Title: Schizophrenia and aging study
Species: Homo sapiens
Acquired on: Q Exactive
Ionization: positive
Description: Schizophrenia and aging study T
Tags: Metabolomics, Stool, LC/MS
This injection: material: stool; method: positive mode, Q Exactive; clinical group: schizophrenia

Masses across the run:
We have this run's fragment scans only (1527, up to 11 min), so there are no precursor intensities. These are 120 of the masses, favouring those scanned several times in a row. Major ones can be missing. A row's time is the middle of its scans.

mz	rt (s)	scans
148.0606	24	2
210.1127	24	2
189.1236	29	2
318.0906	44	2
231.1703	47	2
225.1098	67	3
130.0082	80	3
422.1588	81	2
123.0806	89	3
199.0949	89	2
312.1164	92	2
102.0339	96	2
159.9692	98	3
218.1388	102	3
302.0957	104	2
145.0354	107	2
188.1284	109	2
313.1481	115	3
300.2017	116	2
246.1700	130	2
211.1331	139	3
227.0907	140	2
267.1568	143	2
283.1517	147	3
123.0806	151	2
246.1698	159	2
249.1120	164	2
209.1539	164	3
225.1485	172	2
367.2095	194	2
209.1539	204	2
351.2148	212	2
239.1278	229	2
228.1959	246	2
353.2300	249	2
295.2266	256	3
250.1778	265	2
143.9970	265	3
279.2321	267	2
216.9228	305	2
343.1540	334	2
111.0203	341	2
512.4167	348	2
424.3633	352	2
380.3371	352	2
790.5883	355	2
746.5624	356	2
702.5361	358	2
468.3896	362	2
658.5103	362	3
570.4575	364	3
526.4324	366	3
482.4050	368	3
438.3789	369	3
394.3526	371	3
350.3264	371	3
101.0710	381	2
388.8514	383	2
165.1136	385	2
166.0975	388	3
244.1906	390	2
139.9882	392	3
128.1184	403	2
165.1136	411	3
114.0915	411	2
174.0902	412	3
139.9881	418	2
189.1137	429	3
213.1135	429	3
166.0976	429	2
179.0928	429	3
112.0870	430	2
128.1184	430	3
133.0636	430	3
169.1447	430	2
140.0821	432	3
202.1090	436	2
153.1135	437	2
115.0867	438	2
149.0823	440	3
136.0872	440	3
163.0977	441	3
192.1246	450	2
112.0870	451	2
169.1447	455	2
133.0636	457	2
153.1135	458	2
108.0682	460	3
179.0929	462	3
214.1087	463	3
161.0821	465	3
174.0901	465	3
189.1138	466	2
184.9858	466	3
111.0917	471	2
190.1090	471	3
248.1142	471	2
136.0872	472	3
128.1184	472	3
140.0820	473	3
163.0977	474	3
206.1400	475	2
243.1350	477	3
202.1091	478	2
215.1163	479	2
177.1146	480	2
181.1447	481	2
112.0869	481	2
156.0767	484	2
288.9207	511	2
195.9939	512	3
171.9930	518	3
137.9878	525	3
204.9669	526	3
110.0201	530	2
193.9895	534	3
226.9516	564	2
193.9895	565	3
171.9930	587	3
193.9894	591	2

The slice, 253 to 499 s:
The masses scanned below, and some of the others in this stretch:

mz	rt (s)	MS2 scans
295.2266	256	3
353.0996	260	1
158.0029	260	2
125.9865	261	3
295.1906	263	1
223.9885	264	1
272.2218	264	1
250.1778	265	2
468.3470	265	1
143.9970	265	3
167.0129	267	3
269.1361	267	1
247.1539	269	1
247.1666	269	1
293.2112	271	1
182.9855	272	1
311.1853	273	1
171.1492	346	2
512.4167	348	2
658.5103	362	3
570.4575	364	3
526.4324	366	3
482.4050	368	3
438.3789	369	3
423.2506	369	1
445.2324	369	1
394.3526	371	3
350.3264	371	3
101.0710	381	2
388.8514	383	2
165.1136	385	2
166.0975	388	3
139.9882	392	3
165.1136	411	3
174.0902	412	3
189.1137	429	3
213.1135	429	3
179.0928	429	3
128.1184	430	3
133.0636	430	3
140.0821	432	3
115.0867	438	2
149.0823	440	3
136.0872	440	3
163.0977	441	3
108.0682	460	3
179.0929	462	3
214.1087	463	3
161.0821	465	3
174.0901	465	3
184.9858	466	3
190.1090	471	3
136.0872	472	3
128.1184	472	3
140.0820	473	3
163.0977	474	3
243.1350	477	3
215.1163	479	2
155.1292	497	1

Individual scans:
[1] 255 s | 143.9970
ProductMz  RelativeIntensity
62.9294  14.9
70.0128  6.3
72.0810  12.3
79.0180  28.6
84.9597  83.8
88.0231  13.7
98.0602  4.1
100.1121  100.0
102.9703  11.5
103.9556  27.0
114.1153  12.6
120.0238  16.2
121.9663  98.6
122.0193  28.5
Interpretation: Low-mass fragments fit 79.0180 C5H3O+.

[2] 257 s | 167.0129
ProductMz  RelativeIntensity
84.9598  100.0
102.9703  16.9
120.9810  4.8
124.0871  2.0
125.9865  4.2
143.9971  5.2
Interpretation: Likely inorganic or metal-containing ion. (p = 0.80)

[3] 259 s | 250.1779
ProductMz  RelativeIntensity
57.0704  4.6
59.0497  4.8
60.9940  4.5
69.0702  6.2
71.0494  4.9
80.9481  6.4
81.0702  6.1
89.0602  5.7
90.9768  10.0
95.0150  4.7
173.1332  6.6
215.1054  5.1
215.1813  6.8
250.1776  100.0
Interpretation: C13H25NNaO2+; most likely C13H25NO2 as [M+Na]+. No structure assigned. Another ion of the same compound would help confirm this. (p = 0.80).
Assigned peaks: m/z 57.0704 C4H9+; m/z 59.0497 C3H7O+; m/z 69.0702 C5H9+; m/z 71.0494 C4H7O+; m/z 81.0702 C6H9+; m/z 173.1332 C13H17+; m/z 250.1776 C13H25NNaO2+ precursor

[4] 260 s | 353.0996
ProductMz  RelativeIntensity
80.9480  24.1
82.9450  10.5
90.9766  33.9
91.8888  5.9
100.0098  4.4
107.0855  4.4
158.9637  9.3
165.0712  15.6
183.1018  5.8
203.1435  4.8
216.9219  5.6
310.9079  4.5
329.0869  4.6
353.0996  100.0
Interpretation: Ion formula C18H18NaO6+; adduct and structure open. Another ion of the same compound would help confirm this.

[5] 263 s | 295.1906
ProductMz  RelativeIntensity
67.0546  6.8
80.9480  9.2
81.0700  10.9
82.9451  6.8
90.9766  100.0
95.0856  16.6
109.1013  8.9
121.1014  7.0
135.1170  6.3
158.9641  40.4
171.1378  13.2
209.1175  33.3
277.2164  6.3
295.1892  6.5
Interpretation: Best ion formula, uncertain: C17H27O4+. Some main peaks are unassigned, so the spectrum may be mixed.

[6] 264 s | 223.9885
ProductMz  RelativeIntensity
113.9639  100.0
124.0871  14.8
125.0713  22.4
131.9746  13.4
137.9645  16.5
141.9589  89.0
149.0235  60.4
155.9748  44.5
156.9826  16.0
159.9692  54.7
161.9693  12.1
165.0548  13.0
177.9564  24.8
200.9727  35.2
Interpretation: Likely inorganic or metal-containing ion. (p = 0.80)

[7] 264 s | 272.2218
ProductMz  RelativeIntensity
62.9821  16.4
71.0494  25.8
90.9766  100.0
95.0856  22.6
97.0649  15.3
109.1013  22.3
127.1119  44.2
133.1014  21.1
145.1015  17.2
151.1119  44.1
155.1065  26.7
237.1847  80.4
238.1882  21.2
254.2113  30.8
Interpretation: Ion formula C15H30NO3+; adduct and structure open. (p = 1.00).
Assigned peaks: m/z 71.0494 C4H7O+; m/z 95.0856 C7H11+; m/z 97.0649 C6H9O+; m/z 109.1013 C8H13+; m/z 127.1119 C8H15O+; m/z 133.1014 C10H13+; m/z 145.1015 C11H13+; m/z 155.1065 C9H15O2+; m/z 237.1847 C15H25O2+ (H2O + NH3 lost); m/z 254.2113 C15H28NO2+ (H2O lost)

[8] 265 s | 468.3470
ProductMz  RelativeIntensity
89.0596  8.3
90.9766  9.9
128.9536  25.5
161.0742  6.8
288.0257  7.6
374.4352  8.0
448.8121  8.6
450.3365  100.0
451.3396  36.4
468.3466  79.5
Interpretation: Best ion formula, uncertain: C30H46NO3+. (p = 0.89).
Assigned peaks: m/z 450.3365 C30H44NO2+ (H2O lost); m/z 468.3466 C30H46NO3+ precursor

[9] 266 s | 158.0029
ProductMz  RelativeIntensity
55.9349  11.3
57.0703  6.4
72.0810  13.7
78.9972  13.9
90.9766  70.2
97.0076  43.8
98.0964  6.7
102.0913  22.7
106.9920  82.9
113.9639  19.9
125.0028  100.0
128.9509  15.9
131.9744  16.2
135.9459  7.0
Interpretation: Unknown.

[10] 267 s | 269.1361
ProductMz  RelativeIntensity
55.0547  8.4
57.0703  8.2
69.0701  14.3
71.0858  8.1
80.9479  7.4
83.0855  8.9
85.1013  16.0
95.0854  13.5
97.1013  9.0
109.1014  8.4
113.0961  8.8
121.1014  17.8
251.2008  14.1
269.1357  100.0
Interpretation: [M+Na]+ of C12H22O5; best candidate, uncertain: dibutyl (s)-malate, CCCCOC(=O)CC(O)C(=O)OCCCC. Another ion of the same compound would help confirm this. (p = 0.61).
Assigned peaks: m/z 55.0547 C4H7+; m/z 57.0703 C4H9+; m/z 69.0701 C5H9+; m/z 71.0858 C5H11+; m/z 83.0855 C6H11+; m/z 85.1013 C6H13+; m/z 95.0854 C7H11+; m/z 97.1013 C7H13+; m/z 109.1014 C8H13+; m/z 113.0961 C7H13O+; m/z 121.1014 C9H13+; m/z 269.1357 C12H22NaO5+ precursor

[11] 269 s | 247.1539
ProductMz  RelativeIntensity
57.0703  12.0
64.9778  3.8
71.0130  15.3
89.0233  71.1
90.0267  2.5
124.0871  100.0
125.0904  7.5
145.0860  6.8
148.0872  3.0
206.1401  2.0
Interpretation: Appears at about the same time as scan 10, and the two masses fit one molecule, C12H22O5, as [M+Na]+ there and [M+H]+ here. The ion is then C12H23O5+.

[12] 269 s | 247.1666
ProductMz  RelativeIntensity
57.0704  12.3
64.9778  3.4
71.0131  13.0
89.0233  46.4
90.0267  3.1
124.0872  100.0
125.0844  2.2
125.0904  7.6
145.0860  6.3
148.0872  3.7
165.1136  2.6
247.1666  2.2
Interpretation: Ion formula C14H24NaO2+; adduct and structure open. Another ion of the same compound would help confirm this.

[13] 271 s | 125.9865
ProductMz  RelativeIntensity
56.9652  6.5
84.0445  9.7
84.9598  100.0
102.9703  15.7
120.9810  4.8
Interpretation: Probably not a sample metabolite as such: calcium adduct ion, CaC3H4NO2+. (p = 0.65)

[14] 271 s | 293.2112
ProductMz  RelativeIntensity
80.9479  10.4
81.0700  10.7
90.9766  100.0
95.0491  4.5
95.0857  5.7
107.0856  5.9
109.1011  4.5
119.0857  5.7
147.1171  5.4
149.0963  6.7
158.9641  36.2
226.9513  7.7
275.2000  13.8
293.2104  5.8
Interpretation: Ion formula C18H29O3+; adduct and structure open. Some main peaks are unassigned, so the spectrum may be mixed.

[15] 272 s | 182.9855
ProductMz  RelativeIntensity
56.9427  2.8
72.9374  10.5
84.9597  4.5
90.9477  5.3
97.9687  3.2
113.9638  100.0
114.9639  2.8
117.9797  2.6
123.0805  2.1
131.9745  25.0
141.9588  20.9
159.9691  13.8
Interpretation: Likely inorganic or metal-containing ion. (p = 0.80)

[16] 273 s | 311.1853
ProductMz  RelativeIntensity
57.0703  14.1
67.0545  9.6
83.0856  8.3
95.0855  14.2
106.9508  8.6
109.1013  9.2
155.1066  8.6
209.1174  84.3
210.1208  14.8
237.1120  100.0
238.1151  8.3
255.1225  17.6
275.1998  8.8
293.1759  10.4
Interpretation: Best ion formula, uncertain: C17H27O5+. (p = 0.89).
Assigned peaks: m/z 57.0703 C4H9+; m/z 67.0545 C5H7+; m/z 83.0856 C6H11+; m/z 95.0855 C7H11+; m/z 109.1013 C8H13+; m/z 155.1066 C9H15O2+; m/z 209.1174 C12H17O3+; m/z 237.1120 C13H17O4+ (C4H10O lost); m/z 255.1225 C13H19O5+ (C4H8 lost); m/z 293.1759 C17H25O4+ (H2O lost)

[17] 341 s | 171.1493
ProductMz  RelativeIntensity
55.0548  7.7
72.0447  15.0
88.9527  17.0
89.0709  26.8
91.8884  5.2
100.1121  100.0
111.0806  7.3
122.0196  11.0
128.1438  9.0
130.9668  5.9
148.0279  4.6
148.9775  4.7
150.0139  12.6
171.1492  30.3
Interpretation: C9H19N2O+; most likely C9H18N2O as [M+H]+. No structure assigned. (p = 0.90).
Candidates for C9H18N2O [M+H]+, with the chance of each: 3-amino-N-cyclohexylpropanamide, NCCC(=O)NC1CCCCC1 (0.04); 1-Cyclohexyl-3-ethylurea, CCNC(=O)NC1CCCCC1 (0.04); 2-amino-N-cyclohexylpropanamide, CC(N)C(=O)NC1CCCCC1 (0.03); other (0.89)
Assigned peaks: m/z 55.0548 C4H7+; m/z 72.0447 C3H6NO+ (C6H13N lost); m/z 89.0709 C3H9N2O+ (C6H10 lost); m/z 100.1121 C6H14N+ (C3H5NO lost); m/z 111.0806 C7H11O+ (C2H8N2 lost); m/z 128.1438 C8H18N+ (HNCO lost); m/z 171.1492 C9H19N2O+ precursor

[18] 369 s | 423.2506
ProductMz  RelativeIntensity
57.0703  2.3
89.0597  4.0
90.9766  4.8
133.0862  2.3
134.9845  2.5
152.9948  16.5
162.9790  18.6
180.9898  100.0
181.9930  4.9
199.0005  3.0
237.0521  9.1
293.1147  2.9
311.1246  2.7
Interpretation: [M+H]+ of C20H39O7P, probably dibutyl 2-dibutoxyphosphorylbutanedioate, CCCCOC(=O)CC(C(=O)OCCCC)P(=O)(OCCCC)OCCCC. (p = 0.74).
Candidates for C20H39O7P [M+H]+, with the chance of each: dibutyl 2-dibutoxyphosphorylbutanedioate, CCCCOC(=O)CC(C(=O)OCCCC)P(=O)(OCCCC)OCCCC (0.74); other (0.26)
Assigned peaks: m/z 152.9948 C3H6O5P+; m/z 162.9790 C4H4O5P+; m/z 180.9898 C4H6O6P+; m/z 237.0521 C8H14O6P+

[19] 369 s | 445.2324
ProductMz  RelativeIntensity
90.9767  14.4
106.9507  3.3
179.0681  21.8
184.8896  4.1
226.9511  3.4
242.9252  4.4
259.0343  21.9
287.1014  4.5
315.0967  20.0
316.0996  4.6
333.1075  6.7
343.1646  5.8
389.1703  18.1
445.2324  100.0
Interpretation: Comes out with scan 18, and together they fit one molecule, C20H39O7P, as [M+H]+ there and [M+Na]+ here. That would make the ion C20H39NaO7P+.
Candidates for C20H39O7P [M+Na]+, with the chance of each: dibutyl 2-dibutoxyphosphorylbutanedioate, CCCCOC(=O)CC(C(=O)OCCCC)P(=O)(OCCCC)OCCCC (0.54); CC(C)COC(=O)CC(C(=O)OCC(C)C)P(=O)(OCC(C)C)OCC(C)C (in silico) (0.06); other (0.40)
Assigned peaks: m/z 179.0681 C8H12NaO3+; m/z 259.0343 C8H13NaO6P+; m/z 287.1014 C11H21NaO5P+; m/z 315.0967 C12H21NaO6P+; m/z 333.1075 C12H23NaO7P+; m/z 343.1646 C15H29NaO5P+; m/z 389.1703 C16H31NaO7P+ (C4H8 lost); m/z 445.2324 C20H39NaO7P+ precursor

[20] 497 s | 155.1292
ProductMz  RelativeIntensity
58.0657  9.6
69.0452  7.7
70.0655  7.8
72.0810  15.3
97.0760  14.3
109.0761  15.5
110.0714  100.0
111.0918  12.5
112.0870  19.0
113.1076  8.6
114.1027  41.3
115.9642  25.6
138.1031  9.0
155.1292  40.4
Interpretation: Ion formula C7H15N4+; adduct and structure open. (p = 1.00).
Assigned peaks: m/z 58.0657 C3H8N+ (C4H7N3 lost); m/z 69.0452 C3H5N2+ (C4H10N2 lost); m/z 70.0655 C4H8N+ (C3H7N3 lost); m/z 72.0810 C4H10N+ (C3H5N3 lost); m/z 97.0760 C5H9N2+ (C2H6N2 lost); m/z 109.0761 C6H9N2+ (CH6N2 lost); m/z 110.0714 C5H8N3+ (C2H7N lost); m/z 111.0918 C6H11N2+ (CH4N2 lost); m/z 112.0870 C5H10N3+ (C2H5N lost); m/z 113.1076 C6H13N2+ (CH2N2 lost); m/z 114.1027 C5H12N3+ (C2H3N lost); m/z 138.1031 C7H12N3+ (NH3 lost); m/z 155.1292 C7H15N4+ precursor

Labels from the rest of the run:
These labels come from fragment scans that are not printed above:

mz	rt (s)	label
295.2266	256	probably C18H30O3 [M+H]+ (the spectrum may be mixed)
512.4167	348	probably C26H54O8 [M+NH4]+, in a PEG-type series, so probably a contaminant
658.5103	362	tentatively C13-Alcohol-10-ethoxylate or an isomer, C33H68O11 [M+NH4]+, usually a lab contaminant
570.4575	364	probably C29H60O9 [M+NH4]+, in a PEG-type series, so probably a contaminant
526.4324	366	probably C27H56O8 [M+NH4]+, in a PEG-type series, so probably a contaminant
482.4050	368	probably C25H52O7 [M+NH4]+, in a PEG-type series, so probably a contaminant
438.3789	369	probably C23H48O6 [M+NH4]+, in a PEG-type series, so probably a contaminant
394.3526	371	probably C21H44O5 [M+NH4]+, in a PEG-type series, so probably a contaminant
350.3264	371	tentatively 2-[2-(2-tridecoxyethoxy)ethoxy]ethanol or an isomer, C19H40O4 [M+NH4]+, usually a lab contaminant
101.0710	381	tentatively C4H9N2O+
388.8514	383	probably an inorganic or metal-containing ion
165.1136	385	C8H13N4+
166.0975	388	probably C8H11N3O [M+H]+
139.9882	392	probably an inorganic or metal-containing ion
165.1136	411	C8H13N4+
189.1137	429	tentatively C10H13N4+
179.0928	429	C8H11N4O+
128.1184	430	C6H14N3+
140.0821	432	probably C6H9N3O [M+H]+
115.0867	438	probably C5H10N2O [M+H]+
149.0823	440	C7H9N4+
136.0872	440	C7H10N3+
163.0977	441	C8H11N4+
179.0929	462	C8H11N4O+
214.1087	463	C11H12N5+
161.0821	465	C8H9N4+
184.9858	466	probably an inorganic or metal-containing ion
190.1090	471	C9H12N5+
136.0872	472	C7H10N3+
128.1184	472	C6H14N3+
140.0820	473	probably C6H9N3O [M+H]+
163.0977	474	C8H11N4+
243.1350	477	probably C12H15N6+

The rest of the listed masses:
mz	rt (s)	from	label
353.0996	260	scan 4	probably C18H18NaO6+
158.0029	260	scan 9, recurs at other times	unlabelled (perhaps background, or a peak's tail)
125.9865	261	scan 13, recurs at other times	probably a calcium adduct ion (perhaps background, or a peak's tail)
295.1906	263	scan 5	tentatively C17H27O4+ (the spectrum may be mixed)
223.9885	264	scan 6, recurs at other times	probably an inorganic or metal-containing ion (perhaps background, or a peak's tail)
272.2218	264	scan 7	C15H30NO3+
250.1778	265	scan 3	probably C13H25NO2 [M+Na]+
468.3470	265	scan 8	tentatively C30H46NO3+
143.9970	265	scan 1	unlabelled
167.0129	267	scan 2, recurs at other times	probably an inorganic or metal-containing ion (perhaps background, or a peak's tail)
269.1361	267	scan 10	tentatively dibutyl (s)-malate, C12H22O5 [M+Na]+, usually a lab contaminant
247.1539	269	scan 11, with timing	probably [M+H]+ of the molecule that gives 269.1361 (tentatively dibutyl (s)-malate), usually a lab contaminant
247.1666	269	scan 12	probably C14H24NaO2+
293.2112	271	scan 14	probably C18H29O3+ (the spectrum may be mixed)
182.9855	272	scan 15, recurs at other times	probably an inorganic or metal-containing ion (perhaps background, or a peak's tail)
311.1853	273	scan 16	tentatively C17H27O5+
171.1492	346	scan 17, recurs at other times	probably C9H18N2O [M+H]+ (perhaps background, or a peak's tail)
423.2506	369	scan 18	likely dibutyl 2-dibutoxyphosphorylbutanedioate, C20H39O7P [M+H]+, usually a lab contaminant
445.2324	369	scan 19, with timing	probably [M+Na]+ of the molecule that gives 423.2506 (likely dibutyl 2-dibutoxyphosphorylbutanedioate), usually a lab contaminant
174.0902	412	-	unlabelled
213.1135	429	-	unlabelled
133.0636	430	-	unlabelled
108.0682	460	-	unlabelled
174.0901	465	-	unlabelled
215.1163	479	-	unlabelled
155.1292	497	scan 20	C7H15N4+

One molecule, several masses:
- At 267 s, 2 masses probably come from one molecule, tentatively dibutyl (s)-malate (C12H22O5), usually a lab contaminant: 269.1361 [M+Na]+ and 247.1539 [M+H]+.
- At 369 s, 2 masses probably come from one molecule, likely dibutyl 2-dibutoxyphosphorylbutanedioate (C20H39O7P), usually a lab contaminant: 423.2506 [M+H]+ and 445.2324 [M+Na]+.